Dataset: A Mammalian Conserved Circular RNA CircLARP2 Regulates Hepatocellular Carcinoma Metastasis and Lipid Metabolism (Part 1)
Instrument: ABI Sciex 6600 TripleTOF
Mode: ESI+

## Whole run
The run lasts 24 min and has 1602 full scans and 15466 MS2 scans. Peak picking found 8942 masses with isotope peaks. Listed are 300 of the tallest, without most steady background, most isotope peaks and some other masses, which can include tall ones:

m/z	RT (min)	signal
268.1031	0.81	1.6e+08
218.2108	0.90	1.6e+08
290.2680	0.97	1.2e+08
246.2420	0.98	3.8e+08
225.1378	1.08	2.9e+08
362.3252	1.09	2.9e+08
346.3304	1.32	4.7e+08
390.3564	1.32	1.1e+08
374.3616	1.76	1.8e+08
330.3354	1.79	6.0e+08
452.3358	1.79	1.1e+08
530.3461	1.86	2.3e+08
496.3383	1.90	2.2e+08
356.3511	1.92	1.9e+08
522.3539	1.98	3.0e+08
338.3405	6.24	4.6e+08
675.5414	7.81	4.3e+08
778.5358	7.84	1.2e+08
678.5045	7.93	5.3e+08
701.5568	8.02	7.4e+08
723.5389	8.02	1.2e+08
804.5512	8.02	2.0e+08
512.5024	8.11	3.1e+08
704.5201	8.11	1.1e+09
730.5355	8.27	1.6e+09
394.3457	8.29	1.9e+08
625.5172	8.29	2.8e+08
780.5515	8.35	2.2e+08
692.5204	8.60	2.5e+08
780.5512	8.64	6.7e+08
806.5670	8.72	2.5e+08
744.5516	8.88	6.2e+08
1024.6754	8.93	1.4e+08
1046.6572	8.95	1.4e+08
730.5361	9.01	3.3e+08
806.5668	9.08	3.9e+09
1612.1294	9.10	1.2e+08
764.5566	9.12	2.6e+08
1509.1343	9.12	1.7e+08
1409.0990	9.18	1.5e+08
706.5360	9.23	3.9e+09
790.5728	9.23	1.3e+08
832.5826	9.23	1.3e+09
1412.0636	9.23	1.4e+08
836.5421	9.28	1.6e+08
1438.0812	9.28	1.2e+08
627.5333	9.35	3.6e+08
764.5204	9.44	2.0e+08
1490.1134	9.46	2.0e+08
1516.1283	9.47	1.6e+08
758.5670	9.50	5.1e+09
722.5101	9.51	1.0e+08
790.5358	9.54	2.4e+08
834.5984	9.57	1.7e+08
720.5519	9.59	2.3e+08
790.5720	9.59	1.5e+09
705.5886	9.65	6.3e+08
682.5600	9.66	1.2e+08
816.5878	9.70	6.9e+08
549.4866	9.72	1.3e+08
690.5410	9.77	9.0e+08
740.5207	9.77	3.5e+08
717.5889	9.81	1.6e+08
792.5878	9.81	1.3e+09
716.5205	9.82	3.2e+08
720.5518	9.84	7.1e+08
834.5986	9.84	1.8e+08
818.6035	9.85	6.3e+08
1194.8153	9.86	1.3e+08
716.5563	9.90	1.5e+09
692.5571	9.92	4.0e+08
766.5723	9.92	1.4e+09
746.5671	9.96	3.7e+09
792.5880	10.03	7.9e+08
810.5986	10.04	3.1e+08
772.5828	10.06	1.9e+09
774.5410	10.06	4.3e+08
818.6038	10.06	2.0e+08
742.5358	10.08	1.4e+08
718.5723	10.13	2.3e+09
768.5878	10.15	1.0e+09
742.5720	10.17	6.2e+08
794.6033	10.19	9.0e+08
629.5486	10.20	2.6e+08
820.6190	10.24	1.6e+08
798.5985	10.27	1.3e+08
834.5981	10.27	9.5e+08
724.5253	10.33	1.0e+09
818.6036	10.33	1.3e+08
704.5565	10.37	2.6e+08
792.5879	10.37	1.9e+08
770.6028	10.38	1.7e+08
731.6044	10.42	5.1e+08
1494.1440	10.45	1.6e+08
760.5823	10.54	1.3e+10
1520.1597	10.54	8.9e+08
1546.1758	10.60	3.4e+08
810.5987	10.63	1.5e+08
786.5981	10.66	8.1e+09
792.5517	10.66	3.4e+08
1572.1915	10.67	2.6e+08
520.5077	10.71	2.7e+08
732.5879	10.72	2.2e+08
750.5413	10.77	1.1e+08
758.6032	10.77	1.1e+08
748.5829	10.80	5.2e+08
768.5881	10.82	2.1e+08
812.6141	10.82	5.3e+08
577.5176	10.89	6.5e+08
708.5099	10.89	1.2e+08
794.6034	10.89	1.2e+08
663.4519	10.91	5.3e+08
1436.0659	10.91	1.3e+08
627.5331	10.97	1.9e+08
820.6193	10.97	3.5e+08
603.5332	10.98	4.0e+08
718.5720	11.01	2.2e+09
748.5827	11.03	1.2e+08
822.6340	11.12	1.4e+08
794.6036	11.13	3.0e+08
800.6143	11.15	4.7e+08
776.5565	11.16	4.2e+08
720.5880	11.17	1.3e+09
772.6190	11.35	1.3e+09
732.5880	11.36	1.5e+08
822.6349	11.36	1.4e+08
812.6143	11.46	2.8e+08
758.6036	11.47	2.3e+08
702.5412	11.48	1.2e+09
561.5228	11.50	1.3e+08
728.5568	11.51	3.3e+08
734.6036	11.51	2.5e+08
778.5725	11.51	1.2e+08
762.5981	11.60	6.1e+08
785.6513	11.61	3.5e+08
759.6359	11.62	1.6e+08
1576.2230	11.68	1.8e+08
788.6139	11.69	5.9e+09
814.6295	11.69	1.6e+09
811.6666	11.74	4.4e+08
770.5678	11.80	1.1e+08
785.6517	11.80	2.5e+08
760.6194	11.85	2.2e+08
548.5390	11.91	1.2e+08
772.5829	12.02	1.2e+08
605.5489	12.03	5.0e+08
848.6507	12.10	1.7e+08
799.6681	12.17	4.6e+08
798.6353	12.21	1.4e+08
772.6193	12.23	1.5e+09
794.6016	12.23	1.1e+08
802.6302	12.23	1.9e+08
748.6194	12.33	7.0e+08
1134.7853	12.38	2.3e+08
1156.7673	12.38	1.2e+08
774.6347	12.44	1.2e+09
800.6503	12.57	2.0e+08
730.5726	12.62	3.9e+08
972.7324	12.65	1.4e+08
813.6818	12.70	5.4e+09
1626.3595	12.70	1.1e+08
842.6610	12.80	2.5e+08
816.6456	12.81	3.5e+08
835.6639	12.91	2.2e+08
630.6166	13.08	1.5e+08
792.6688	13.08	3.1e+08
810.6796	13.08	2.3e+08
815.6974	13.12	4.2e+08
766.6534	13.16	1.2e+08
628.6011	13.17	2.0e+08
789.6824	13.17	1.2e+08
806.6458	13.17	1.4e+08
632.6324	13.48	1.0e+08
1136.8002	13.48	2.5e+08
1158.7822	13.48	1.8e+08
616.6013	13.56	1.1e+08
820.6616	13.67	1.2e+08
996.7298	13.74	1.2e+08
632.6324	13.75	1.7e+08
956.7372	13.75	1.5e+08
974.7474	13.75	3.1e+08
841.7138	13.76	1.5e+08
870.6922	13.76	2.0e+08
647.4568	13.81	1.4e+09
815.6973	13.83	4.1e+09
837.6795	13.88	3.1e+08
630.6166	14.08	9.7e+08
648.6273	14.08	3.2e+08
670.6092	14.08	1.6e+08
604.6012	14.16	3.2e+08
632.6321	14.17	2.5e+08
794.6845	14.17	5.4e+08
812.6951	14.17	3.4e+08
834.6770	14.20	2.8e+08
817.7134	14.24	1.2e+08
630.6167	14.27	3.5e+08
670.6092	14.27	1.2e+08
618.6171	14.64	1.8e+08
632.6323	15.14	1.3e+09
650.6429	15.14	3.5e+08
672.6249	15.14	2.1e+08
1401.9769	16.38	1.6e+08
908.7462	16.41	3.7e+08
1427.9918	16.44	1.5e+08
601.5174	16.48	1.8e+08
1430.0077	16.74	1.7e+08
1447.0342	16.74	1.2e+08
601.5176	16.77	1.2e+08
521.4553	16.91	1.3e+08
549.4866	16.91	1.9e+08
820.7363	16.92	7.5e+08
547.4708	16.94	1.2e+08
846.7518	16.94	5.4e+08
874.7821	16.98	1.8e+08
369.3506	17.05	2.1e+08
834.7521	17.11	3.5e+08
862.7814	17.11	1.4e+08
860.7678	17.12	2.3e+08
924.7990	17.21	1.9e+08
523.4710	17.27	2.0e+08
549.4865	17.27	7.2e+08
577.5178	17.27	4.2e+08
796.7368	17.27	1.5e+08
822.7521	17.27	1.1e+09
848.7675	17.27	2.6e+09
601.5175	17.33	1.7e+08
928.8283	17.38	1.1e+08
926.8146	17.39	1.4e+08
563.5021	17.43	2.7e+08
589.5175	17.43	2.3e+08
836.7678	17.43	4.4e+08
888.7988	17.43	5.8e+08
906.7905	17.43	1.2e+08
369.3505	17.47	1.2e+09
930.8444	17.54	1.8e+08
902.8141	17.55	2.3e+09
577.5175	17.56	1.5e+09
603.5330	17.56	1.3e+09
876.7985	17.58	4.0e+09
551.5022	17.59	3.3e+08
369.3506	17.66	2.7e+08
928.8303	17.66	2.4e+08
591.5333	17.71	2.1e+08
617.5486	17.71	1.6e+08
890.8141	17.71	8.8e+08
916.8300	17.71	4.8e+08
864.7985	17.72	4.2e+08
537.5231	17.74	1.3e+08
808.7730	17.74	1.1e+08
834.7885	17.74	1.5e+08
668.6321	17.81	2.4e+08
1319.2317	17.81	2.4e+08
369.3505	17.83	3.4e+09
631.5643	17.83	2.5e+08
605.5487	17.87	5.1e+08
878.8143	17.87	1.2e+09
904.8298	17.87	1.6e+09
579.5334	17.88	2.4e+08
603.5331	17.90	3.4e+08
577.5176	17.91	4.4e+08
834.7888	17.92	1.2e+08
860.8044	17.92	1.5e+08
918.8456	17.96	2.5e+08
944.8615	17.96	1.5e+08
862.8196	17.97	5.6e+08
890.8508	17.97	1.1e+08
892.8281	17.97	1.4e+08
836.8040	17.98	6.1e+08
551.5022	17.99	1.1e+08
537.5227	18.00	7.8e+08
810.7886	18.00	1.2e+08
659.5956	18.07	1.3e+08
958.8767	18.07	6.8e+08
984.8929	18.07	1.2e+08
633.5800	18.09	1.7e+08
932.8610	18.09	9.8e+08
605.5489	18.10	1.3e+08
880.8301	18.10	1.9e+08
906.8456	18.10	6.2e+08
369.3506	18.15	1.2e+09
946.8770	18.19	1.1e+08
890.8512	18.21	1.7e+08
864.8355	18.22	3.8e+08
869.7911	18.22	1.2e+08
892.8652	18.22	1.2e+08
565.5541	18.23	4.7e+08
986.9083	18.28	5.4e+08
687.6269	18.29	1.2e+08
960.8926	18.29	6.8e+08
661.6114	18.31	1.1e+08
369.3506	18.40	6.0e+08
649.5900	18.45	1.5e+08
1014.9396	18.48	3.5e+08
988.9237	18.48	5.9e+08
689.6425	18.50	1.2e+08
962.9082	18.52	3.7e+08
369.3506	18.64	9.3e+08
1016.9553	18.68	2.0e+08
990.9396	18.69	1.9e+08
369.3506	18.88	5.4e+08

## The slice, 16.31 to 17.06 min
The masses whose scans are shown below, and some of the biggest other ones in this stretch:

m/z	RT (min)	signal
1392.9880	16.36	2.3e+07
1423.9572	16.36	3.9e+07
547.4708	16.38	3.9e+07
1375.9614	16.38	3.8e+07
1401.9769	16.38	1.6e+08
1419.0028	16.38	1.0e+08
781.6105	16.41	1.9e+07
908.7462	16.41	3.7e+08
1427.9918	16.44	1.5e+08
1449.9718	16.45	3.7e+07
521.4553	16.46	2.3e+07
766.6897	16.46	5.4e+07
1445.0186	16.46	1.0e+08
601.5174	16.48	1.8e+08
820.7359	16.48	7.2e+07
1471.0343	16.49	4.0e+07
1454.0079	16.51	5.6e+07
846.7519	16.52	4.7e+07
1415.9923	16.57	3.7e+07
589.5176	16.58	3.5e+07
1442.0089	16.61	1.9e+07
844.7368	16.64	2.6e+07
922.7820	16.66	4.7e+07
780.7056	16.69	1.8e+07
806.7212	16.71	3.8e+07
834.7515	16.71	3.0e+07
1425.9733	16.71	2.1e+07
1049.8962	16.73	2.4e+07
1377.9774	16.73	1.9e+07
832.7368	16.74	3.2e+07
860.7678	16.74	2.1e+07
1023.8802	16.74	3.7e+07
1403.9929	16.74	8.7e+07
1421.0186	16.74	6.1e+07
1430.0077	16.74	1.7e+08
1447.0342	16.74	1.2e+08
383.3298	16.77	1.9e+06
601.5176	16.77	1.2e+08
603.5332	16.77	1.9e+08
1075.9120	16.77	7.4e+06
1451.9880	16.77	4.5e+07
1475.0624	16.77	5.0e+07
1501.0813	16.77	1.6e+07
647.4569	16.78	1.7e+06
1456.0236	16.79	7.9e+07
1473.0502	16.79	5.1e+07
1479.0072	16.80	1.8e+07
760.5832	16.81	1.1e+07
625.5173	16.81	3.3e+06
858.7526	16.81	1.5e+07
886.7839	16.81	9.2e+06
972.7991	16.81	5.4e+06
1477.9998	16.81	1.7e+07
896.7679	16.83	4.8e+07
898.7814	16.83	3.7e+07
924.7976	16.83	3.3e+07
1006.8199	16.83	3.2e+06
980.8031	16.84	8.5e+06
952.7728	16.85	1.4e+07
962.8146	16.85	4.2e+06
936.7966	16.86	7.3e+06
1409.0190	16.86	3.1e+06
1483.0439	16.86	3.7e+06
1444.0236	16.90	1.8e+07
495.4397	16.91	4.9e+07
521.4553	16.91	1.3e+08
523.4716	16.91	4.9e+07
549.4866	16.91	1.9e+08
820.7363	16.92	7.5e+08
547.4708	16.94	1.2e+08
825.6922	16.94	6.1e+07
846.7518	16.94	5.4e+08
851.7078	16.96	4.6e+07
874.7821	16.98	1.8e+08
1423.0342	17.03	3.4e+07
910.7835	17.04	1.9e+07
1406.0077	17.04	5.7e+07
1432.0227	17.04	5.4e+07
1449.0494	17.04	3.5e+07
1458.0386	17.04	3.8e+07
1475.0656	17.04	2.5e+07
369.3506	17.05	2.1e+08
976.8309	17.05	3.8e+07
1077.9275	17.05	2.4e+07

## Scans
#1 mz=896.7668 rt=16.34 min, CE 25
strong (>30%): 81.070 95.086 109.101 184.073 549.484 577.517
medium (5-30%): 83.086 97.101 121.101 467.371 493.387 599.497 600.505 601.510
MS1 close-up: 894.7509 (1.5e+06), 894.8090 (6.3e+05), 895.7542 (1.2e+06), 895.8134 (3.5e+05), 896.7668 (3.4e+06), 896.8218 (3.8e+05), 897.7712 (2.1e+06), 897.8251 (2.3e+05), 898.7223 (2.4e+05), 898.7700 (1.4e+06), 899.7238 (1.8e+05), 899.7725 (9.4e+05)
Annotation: Fragments with one fitting formula: 121.101 C9H13+, 109.101 C8H13+, 97.101 C7H13+, 95.086 C7H11+, 83.086 C6H11+, 81.070 C6H9+.

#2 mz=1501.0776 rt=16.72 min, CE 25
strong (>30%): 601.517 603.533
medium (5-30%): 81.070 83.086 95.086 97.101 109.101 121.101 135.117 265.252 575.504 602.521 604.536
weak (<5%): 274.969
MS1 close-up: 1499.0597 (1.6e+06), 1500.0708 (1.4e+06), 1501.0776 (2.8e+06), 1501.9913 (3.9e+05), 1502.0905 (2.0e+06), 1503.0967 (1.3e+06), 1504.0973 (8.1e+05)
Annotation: Ion formula probably C83H156NO17P2+. Some main peaks are unassigned, so the spectrum may be mixed.

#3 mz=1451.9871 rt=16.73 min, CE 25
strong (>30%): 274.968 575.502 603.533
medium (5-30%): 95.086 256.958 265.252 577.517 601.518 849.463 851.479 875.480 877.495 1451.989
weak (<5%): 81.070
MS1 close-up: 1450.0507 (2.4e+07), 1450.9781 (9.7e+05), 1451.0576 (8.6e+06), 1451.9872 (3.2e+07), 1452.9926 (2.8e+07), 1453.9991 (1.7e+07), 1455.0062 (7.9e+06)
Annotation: Likely formula C79H146O17P2 ([M+Na]+, ion C79H146NaO17P2+). Some main peaks are unassigned, so the spectrum may be mixed.

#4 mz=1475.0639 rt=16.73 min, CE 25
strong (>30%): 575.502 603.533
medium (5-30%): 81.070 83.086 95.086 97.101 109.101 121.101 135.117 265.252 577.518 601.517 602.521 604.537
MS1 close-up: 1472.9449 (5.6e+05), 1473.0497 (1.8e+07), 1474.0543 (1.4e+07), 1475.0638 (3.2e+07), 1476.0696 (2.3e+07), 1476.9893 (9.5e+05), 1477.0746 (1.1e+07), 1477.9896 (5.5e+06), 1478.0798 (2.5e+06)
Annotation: The ion is C81H154NO17P2+. Some main peaks are unassigned, so the spectrum may be mixed.

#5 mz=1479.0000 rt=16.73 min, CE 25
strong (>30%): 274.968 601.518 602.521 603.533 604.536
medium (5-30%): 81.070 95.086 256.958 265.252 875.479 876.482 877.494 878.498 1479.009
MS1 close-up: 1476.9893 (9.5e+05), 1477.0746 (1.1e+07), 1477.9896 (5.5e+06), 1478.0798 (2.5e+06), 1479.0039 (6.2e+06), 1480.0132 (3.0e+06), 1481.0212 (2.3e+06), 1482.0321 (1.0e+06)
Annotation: Fragments with one fitting formula: 95.086 C7H11+, 81.070 C6H9+.

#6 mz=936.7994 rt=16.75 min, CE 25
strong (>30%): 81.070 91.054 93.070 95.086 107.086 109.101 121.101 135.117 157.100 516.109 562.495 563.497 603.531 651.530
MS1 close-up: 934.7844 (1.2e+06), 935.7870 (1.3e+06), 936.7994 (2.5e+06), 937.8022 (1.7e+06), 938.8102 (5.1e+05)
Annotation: Likely formula C60H102O6 ([M+NH4]+, ion C60H106NO6+). (p = 1.00). Likely class: Glycerolipids.
Assigned peaks:
- 81.070 C6H9+
- 91.054 C7H7+
- 93.070 C7H9+
- 95.086 C7H11+
- 107.086 C8H11+
- 109.101 C8H13+
- 121.101 C9H13+
- 135.117 C10H15+
- 562.495 C36H66O4+•

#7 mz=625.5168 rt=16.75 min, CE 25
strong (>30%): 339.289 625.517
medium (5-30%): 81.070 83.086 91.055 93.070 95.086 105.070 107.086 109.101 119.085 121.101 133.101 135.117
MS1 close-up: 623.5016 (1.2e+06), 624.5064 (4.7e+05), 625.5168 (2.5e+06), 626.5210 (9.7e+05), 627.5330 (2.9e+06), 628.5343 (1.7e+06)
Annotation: The ion is C41H69O4+. (p = 0.95). Likely class: Glycerolipids.
Assigned peaks:
- 81.070 C6H9+
- 83.086 C6H11+
- 91.055 C7H7+
- 93.070 C7H9+
- 95.086 C7H11+
- 105.070 C8H9+
- 107.086 C8H11+
- 109.101 C8H13+
- 119.085 C9H11+
- 121.101 C9H13+
- 133.101 C10H13+
- 135.117 C10H15+
- 339.289 C21H39O3+
- 625.517 C41H69O4+ (precursor)

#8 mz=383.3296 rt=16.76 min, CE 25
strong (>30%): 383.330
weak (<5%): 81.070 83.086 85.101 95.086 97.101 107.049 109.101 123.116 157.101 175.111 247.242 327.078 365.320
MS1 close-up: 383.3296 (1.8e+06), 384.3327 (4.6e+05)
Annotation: The ion is C27H43O+. (p = 1.00). Likely class: Steroids and steroid derivatives.
Candidates, with the chance of each:
- 3,5-cholestadien-7-one, CC(C)CCCC(C)C1CCC2C3C(=O)C=C4C=CCCC4(C)C3CCC12C as [M+H]+ (0.15)
- Cholest-4,6-Dien-3-One, CC(C)CCCC(C)C1CCC2C3C=CC4=CC(=O)CCC4(C)C3CCC12C as [M+H]+ (0.15)
- CC(C)CCCC(C)C1CCC2C3C(C=O)=C4C=CCCC4(C)C3CCC12C as [M+H]+ (0.04)
- 7-Oxocholesterol, CC(C)CCCC(C)C1CCC2C3C(=O)C=C4CC(O)CCC4(C)C3CCC12C as [M+H-H2O]+ (0.04)
- not listed (0.62)
Assigned peaks:
- 81.070 C6H9+
- 83.086 C6H11+
- 85.101 C6H13+
- 95.086 C7H11+
- 97.101 C7H13+
- 107.049 C7H7O+
- 109.101 C8H13+
- 123.116 C9H15+
- 157.101 C12H13+
- 175.111 C12H15O+
- 247.242 C18H31+
- 365.320 C27H41+
- 383.330 C27H43O+ (precursor)

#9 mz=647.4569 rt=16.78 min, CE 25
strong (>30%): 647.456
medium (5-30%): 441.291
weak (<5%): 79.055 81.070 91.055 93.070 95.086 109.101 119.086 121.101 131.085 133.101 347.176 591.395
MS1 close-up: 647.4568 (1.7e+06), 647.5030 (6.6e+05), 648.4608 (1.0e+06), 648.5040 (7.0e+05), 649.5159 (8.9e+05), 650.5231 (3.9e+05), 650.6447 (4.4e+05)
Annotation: Likely formula C42H63O3P ([M+H]+, ion C42H64O3P+). (p = 0.89). Likely class: Benzene and substituted derivatives. This scan alone may not settle the call.
Candidates for C42H63O3P [M+H]+, with the chance of each:
- Irgafos 168, CC(C)(C)c1ccc(OP(Oc2ccc(C(C)(C)C)cc2C(C)(C)C)Oc2ccc(C(C)(C)C)cc2C(C)(C)C)c(C(C)(C)C)c1 (0.38)
- tris(3,5-ditert-butylphenyl) phosphite, CC(C)(C)c1cc(OP(Oc2cc(C(C)(C)C)cc(C(C)(C)C)c2)Oc2cc(C(C)(C)C)cc(C(C)(C)C)c2)cc(C(C)(C)C)c1 (0.03)
- not listed (0.59)
Assigned peaks:
- 79.055 C6H7+
- 81.070 C6H9+
- 91.055 C7H7+
- 93.070 C7H9+
- 95.086 C7H11+
- 109.101 C8H13+
- 119.086 C9H11+
- 121.101 C9H13+
- 131.085 C10H11+
- 133.101 C10H13+
- 347.176 C20H28O3P+
- 591.395 C38H56O3P+
- 647.456 C42H64O3P+ (precursor)

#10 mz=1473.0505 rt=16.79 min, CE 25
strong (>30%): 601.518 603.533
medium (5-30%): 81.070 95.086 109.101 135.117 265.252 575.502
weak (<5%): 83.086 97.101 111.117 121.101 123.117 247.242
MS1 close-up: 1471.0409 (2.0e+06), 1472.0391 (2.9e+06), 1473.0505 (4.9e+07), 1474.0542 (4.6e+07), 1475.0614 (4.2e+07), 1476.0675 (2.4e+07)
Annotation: The ion is C81H152NO17P2+. Some main peaks are unassigned, so the spectrum may be mixed.

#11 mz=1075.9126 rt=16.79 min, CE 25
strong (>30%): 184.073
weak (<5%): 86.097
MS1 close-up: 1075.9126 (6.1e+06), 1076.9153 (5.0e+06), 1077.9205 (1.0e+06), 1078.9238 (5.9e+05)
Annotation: Tentatively CCCCCC=CCC=CCCCCCCCCCCCC(=O)NC(COP(=O)([O-])OCC[N+](C)(C)C)C(C=CCCCCCCCCCCCCC)OC(=O)CCCCCCCCCC=CCCCCCCCC or a related isomer (C65H123N2O7P, [M+H]+). (p = 0.51).
Assigned peaks:
- 86.097 C5H12N+
- 184.073 C5H15NO4P+

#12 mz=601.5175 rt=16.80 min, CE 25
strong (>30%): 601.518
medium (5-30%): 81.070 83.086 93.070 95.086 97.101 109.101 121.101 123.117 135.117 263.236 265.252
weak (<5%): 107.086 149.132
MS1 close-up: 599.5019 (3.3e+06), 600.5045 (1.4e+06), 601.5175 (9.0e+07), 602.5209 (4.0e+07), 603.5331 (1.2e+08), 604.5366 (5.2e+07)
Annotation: The ion is C39H69O4+. (p = 1.00). Likely class: Glycerolipids.
Assigned peaks:
- 81.070 C6H9+
- 83.086 C6H11+
- 93.070 C7H9+
- 95.086 C7H11+
- 97.101 C7H13+
- 107.086 C8H11+
- 109.101 C8H13+
- 121.101 C9H13+
- 123.117 C9H15+
- 135.117 C10H15+
- 149.132 C11H17+
- 263.236 C18H31O+
- 265.252 C18H33O+
- 601.518 C39H69O4+ (precursor)

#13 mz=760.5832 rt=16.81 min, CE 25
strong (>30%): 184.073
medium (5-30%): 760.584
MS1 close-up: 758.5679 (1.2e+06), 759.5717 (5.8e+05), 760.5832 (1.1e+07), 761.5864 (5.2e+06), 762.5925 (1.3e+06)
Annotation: Likely formula C42H82NO8P ([M+H]+, ion C42H83NO8P+). (p = 0.94). Likely class: Glycerophospholipids.
Assigned peaks:
- 184.073 C5H15NO4P+
- 760.584 C42H83NO8P+ (precursor)

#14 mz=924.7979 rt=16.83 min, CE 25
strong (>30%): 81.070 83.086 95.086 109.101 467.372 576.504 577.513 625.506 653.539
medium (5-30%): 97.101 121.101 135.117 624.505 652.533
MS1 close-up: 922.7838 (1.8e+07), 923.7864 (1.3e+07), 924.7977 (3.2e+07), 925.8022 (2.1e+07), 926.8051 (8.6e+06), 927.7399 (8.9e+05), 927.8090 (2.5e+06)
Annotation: The ion is C59H106NO6+. (p = 0.94). Likely class: Glycerolipids.
Assigned peaks:
- 81.070 C6H9+
- 83.086 C6H11+
- 95.086 C7H11+
- 97.101 C7H13+
- 109.101 C8H13+
- 121.101 C9H13+
- 135.117 C10H15+
- 467.372 C28H51O5+
- 625.506 C40H67NO4+•
- 653.539 C42H71NO4+•

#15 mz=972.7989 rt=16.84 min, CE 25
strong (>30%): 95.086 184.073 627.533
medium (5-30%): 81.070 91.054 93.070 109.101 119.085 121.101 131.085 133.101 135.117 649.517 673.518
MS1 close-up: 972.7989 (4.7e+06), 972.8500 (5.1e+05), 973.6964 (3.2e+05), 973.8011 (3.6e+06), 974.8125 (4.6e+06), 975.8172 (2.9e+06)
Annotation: Fragments with one fitting formula: 135.117 C10H15+, 133.101 C10H13+, 131.085 C10H11+, 121.101 C9H13+, 119.085 C9H11+, 109.101 C8H13+, 95.086 C7H11+, 93.070 C7H9+, 91.054 C7H7+, 81.070 C6H9+.

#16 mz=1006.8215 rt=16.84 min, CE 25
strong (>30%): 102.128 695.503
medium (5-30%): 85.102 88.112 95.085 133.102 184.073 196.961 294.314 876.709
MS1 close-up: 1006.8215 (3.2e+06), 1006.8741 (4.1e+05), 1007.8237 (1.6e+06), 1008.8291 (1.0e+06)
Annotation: Fragments with one fitting formula: 133.102 C10H13+, 102.128 C6H16N+, 95.085 C7H11+, 88.112 C5H14N+.

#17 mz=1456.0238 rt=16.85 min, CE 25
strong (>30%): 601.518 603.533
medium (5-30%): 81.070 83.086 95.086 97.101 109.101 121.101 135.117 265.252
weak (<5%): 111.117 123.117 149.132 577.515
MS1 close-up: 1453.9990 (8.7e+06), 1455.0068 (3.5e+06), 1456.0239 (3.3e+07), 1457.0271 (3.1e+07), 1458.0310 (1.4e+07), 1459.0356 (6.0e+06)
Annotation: Comes out with scan 10, and the two masses fit one molecule, C81H148O17P2, as [M+NH4]+ there and [M+H]+ here. That would make the ion C81H149O17P2+.

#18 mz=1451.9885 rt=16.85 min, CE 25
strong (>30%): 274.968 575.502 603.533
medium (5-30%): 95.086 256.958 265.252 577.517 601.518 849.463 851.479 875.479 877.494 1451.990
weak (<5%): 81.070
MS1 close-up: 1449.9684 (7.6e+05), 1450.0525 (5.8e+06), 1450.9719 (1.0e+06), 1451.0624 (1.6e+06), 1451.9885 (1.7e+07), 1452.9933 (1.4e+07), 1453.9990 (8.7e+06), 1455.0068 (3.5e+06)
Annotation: Likely formula C79H146O17P2 ([M+Na]+, ion C79H146NaO17P2+). Some main peaks are unassigned, so the spectrum may be mixed.

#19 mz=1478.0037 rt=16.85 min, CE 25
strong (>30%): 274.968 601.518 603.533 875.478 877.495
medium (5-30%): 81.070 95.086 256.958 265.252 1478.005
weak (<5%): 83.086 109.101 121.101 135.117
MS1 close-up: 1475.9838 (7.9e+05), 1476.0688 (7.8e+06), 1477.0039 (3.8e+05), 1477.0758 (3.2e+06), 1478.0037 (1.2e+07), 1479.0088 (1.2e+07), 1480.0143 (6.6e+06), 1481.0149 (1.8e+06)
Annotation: Appears at about the same time as scan 10, and together they fit one molecule, C81H148O17P2, as [M+NH4]+ there and [M+Na]+ here. Tentatively the lipid CL 72:5 (C81H148O17P2, [M+Na]+). Some main peaks are unassigned, so the spectrum may be mixed.

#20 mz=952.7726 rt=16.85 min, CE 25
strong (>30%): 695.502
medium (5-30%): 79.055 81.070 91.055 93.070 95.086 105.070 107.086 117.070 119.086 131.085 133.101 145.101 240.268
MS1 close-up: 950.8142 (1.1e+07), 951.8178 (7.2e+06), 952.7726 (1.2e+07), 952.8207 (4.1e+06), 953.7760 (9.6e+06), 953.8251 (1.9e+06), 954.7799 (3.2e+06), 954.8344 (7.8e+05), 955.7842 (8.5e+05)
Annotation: Ion formula probably C63H102NO5+.
Assigned peaks:
- 79.055 C6H7+
- 81.070 C6H9+
- 91.055 C7H7+
- 93.070 C7H9+
- 95.086 C7H11+
- 105.070 C8H9+
- 107.086 C8H11+
- 117.070 C9H9+
- 119.086 C9H11+
- 131.085 C10H11+
- 133.101 C10H13+
- 145.101 C11H13+
- 240.268 C16H34N+
- 695.502 C47H67O4+

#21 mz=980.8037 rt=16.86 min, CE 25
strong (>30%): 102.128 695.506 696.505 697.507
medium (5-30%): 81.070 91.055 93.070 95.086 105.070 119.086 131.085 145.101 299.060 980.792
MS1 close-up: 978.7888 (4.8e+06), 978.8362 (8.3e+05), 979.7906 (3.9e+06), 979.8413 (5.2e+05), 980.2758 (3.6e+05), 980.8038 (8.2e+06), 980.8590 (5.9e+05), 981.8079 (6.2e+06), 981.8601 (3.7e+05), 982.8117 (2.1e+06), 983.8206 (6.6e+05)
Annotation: Ion formula probably C65H106NO5+. This ion alone may not settle the call. (p = 0.79).
Assigned peaks:
- 81.070 C6H9+
- 91.055 C7H7+
- 93.070 C7H9+
- 95.086 C7H11+
- 102.128 C6H16N+
- 105.070 C8H9+
- 119.086 C9H11+
- 131.085 C10H11+
- 145.101 C11H13+
- 695.506 C47H67O4+
- 697.507 C46H67NO4+•

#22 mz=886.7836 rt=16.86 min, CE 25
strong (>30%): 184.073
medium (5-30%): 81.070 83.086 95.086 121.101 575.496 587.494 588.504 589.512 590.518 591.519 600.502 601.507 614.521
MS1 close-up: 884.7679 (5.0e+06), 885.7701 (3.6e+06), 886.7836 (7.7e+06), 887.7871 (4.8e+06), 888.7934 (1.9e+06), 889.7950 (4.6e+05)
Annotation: Fragments with one fitting formula: 95.086 C7H11+, 83.086 C6H11+, 81.070 C6H9+.

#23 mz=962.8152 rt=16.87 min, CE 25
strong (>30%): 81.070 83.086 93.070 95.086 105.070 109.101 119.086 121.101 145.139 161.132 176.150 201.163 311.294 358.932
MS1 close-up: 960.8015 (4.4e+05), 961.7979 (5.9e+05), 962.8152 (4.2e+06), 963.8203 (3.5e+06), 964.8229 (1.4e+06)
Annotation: Ion formula probably C62H108NO6+.
Assigned peaks:
- 81.070 C6H9+
- 83.086 C6H11+
- 93.070 C7H9+
- 95.086 C7H11+
- 105.070 C8H9+
- 109.101 C8H13+
- 119.086 C9H11+
- 121.101 C9H13+
- 161.132 C12H17+
- 311.294 C20H39O2+

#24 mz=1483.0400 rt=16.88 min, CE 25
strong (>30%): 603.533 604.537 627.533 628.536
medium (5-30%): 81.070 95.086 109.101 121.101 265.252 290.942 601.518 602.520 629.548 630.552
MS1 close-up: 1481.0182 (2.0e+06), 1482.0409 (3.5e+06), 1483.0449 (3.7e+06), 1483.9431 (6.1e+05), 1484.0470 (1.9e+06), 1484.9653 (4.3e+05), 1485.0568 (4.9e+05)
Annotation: Fragments with one fitting formula: 121.101 C9H13+, 109.101 C8H13+, 95.086 C7H11+, 81.070 C6H9+.

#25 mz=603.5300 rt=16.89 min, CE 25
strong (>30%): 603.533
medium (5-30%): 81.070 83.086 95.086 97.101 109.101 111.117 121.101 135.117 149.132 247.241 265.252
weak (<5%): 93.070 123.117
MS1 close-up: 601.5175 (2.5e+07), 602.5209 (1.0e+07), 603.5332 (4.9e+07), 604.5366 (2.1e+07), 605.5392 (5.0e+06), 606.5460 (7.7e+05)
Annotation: Fragments with one fitting formula: 149.132 C11H17+, 135.117 C10H15+, 123.117 C9H15+, 121.101 C9H13+, 111.117 C8H15+, 109.101 C8H13+, 97.101 C7H13+, 95.086 C7H11+, 93.070 C7H9+, 83.086 C6H11+, 81.070 C6H9+. Ranked ion formulas (unconfirmed): C34H71N2O6+, score 0.40.

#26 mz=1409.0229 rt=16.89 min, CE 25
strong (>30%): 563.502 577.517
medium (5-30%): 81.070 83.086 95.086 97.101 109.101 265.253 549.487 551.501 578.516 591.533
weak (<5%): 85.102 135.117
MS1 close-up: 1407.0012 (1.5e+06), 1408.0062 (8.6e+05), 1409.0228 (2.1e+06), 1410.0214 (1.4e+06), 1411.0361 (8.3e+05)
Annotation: Fragments with one fitting formula: 109.101 C8H13+, 97.101 C7H13+, 95.086 C7H11+, 83.086 C6H11+, 81.070 C6H9+.

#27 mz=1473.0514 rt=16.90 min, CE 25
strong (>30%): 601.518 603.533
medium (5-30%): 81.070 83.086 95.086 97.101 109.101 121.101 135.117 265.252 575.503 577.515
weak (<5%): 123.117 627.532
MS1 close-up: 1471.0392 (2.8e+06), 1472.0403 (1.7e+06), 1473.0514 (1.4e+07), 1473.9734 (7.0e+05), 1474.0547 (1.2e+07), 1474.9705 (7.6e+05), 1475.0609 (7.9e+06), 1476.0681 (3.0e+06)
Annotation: Elutes with scan 19, and together they fit one molecule, C81H148O17P2, as [M+Na]+ there and [M+NH4]+ here. That would make the ion C81H152NO17P2+.

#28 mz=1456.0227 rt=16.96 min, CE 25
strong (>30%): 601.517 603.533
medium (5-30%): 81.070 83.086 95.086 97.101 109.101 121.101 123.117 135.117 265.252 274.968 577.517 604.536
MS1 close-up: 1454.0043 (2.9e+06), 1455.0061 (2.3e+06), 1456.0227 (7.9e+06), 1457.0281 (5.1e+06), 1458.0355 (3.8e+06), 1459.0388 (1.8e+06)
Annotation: Elutes with scan 19, and together they fit one molecule, C81H148O17P2, as [M+Na]+ there and [M+H]+ here. The ion is then C81H149O17P2+.

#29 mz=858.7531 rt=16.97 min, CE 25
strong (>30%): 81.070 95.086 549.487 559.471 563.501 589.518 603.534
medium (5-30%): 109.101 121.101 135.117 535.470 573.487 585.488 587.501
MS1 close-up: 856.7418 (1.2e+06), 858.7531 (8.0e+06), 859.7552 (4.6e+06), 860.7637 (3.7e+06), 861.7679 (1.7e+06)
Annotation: Lipid: TG 51:4 (C54H96O6, [M+NH4]+).
Assigned peaks:
- 81.070 C6H9+
- 95.086 C7H11+
- 109.101 C8H13+
- 121.101 C9H13+
- 135.117 C10H15+
- 549.487 C35H65O4+
- 559.471 C36H63O4+
- 573.487 C37H65O4+
- 585.488 C38H65O4+
- 589.518 C38H69O4+
- 603.534 C39H71O4+

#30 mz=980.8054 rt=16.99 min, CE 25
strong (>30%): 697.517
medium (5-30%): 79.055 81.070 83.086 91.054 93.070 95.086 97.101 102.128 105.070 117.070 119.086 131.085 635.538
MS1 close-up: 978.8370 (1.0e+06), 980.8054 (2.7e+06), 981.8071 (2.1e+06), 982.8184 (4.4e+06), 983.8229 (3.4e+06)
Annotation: Ion formula probably C65H106NO5+. This ion alone may not settle the call. (p = 0.89).
Assigned peaks:
- 79.055 C6H7+
- 81.070 C6H9+
- 83.086 C6H11+
- 91.054 C7H7+
- 93.070 C7H9+
- 95.086 C7H11+
- 97.101 C7H13+
- 102.128 C6H16N+
- 105.070 C8H9+
- 117.070 C9H9+
- 119.086 C9H11+
- 131.085 C10H11+
- 635.538 C43H71O3+
- 697.517 C47H69O4+

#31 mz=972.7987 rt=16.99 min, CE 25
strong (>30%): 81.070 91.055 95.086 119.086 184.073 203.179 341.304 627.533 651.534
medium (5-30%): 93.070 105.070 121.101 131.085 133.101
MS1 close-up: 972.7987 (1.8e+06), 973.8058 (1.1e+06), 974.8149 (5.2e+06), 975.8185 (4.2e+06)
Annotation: Fragments with one fitting formula: 133.101 C10H13+, 131.085 C10H11+, 121.101 C9H13+, 119.086 C9H11+, 105.070 C8H9+, 95.086 C7H11+, 93.070 C7H9+, 91.055 C7H7+, 81.070 C6H9+.

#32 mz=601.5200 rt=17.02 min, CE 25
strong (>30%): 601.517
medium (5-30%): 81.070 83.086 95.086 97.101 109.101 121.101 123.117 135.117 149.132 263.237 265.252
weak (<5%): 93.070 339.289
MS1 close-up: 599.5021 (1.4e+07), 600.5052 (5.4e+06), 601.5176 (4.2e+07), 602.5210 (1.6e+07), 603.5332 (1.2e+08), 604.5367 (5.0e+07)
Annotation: Likely formula C39H70O5 ([M+H-H2O]+, ion C39H69O4+). (p = 0.95). Likely class: Glycerolipids.
Assigned peaks:
- 81.070 C6H9+
- 83.086 C6H11+
- 93.070 C7H9+
- 95.086 C7H11+
- 97.101 C7H13+
- 109.101 C8H13+
- 121.101 C9H13+
- 123.117 C9H15+
- 135.117 C10H15+
- 149.132 C11H17+
- 263.237 C18H31O+
- 265.252 C18H33O+
- 339.289 C21H39O3+
- 601.517 C39H69O4+ (precursor)

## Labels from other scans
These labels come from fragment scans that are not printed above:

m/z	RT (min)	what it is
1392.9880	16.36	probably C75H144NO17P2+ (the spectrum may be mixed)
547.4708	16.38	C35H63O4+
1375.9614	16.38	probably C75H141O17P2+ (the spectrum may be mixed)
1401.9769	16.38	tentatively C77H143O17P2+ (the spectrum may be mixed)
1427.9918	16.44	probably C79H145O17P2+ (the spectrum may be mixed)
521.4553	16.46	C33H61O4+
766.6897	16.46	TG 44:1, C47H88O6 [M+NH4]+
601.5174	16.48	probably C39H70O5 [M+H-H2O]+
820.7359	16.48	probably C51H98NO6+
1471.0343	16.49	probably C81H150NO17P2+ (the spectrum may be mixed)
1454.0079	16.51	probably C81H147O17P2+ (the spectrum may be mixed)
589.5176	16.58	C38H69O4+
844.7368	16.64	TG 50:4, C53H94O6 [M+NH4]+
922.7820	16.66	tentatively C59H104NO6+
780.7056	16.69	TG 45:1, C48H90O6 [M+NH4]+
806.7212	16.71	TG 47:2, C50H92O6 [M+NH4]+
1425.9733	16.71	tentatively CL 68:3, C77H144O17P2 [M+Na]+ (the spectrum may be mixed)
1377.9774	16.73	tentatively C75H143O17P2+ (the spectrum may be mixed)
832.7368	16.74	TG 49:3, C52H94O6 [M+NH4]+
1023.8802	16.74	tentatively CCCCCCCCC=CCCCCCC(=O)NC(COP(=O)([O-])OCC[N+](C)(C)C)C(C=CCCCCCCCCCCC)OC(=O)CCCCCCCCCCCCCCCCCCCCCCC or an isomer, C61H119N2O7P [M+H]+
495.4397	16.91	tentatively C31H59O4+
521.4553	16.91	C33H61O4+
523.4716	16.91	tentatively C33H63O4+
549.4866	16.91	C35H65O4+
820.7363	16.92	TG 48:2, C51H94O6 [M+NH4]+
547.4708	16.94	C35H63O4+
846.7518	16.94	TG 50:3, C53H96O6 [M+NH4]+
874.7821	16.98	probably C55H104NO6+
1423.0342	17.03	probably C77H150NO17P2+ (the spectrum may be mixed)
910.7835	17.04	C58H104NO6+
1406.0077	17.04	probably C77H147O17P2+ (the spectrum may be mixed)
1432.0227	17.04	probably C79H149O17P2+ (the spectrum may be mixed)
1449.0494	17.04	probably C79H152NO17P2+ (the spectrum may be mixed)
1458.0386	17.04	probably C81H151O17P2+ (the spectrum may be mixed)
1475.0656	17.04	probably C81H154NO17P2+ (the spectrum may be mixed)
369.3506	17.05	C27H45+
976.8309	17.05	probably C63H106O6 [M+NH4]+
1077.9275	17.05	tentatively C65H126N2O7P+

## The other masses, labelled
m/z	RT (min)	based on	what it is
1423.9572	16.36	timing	probably [M+Na]+ of the molecule that gives 1401.9769 (tentatively C77H142O17P2)
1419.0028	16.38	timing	probably [M+NH4]+ of the molecule that gives 1401.9769 (tentatively C77H142O17P2)
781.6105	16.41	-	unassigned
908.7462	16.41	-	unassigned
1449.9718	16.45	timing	probably [M+Na]+ of the molecule that gives 1427.9918 (C79H144O17P2)
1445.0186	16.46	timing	probably [M+NH4]+ of the molecule that gives 1427.9918 (C79H144O17P2)
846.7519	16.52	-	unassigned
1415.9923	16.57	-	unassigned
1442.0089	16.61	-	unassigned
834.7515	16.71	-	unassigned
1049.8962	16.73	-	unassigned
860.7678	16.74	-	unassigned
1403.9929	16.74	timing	probably [M+H]+ of the molecule that gives 1425.9733 (tentatively CL 68:3)
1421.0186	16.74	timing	probably [M+NH4]+ of the molecule that gives 1425.9733 (tentatively CL 68:3)
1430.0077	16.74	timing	probably [M+H]+ of the molecule that gives 1451.9880 (C79H146O17P2)
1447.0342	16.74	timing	probably [M+NH4]+ of the molecule that gives 1451.9880 (C79H146O17P2)
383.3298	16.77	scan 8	C27H43O+
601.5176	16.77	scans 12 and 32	probably C39H70O5 [M+H-H2O]+
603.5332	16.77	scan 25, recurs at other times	unassigned (perhaps background, or a peak's tail)
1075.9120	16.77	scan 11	tentatively CCCCCC=CCC=CCCCCCCCCCCCC(=O)NC(COP(=O)([O-])OCC[N+](C)(C)C)C(C=CCCCCCCCCCCCCC)OC(=O)CCCCCCCCCC=CCCCCCCCC or an isomer, C65H123N2O7P [M+H]+
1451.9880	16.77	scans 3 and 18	probably C79H146O17P2 [M+Na]+ (the spectrum may be mixed)
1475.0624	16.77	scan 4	probably C81H154NO17P2+ (the spectrum may be mixed)
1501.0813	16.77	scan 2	tentatively C83H156NO17P2+ (the spectrum may be mixed)
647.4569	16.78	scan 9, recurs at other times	probably C42H63O3P [M+H]+ (perhaps background, or a peak's tail)
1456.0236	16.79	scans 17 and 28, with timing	probably [M+H]+ of the molecule that gives 1477.9998 (tentatively CL 72:5)
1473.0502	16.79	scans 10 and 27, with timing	probably [M+NH4]+ of the molecule that gives 1477.9998 (tentatively CL 72:5)
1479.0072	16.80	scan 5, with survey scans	probably an isotope peak of 1477.9998
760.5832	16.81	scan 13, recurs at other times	probably C42H82NO8P [M+H]+ (perhaps background, or a peak's tail)
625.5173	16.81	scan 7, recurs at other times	C41H69O4+ (perhaps background, or a peak's tail)
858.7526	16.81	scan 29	TG 51:4, C54H96O6 [M+NH4]+
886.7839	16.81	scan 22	unassigned
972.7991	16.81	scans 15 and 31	unassigned
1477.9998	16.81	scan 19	tentatively CL 72:5, C81H148O17P2 [M+Na]+ (the spectrum may be mixed)
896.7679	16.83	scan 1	unassigned
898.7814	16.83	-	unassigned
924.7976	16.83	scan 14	C59H106NO6+
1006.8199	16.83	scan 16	unassigned
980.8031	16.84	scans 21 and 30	tentatively C65H106NO5+
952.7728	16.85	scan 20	tentatively C63H102NO5+
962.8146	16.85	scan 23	tentatively C62H108NO6+
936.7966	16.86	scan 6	probably C60H102O6 [M+NH4]+
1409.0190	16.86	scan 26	unassigned
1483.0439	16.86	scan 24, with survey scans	probably an isotope peak of 1482.0382
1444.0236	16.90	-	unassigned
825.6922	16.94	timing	probably [M+Na]+ of the molecule that gives 820.7363 (TG 48:2)
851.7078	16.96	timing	probably [M+Na]+ of the molecule that gives 846.7518 (TG 50:3)

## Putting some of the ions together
- At 16.38 min, 3 masses probably come from one molecule, C77H142O17P2: 1401.9769 [M+H]+, 1423.9572 [M+Na]+ and 1419.0028 [M+NH4]+.
- At 16.44 min, 3 masses probably come from one molecule, C79H144O17P2: 1427.9918 [M+H]+, 1449.9718 [M+Na]+ and 1445.0186 [M+NH4]+.
- At 16.71 min, 3 masses probably come from one molecule, tentatively CL 68:3 (C77H144O17P2): 1425.9733 [M+Na]+, 1403.9929 [M+H]+ and 1421.0186 [M+NH4]+.
- At 16.77 min, 3 masses probably come from one molecule, C79H146O17P2: 1451.9880 [M+Na]+, 1430.0077 [M+H]+ and 1447.0342 [M+NH4]+.
- At 16.81 min, 3 masses probably come from one molecule, tentatively CL 72:5 (C81H148O17P2): 1477.9998 [M+Na]+, 1456.0236 [M+H]+ and 1473.0502 [M+NH4]+.
- At 16.92 min, 2 masses probably come from one molecule, TG 48:2 (C51H94O6): 820.7363 [M+NH4]+ and 825.6922 [M+Na]+.
- At 16.94 min, 2 masses probably come from one molecule, TG 50:3 (C53H96O6): 846.7518 [M+NH4]+ and 851.7078 [M+Na]+.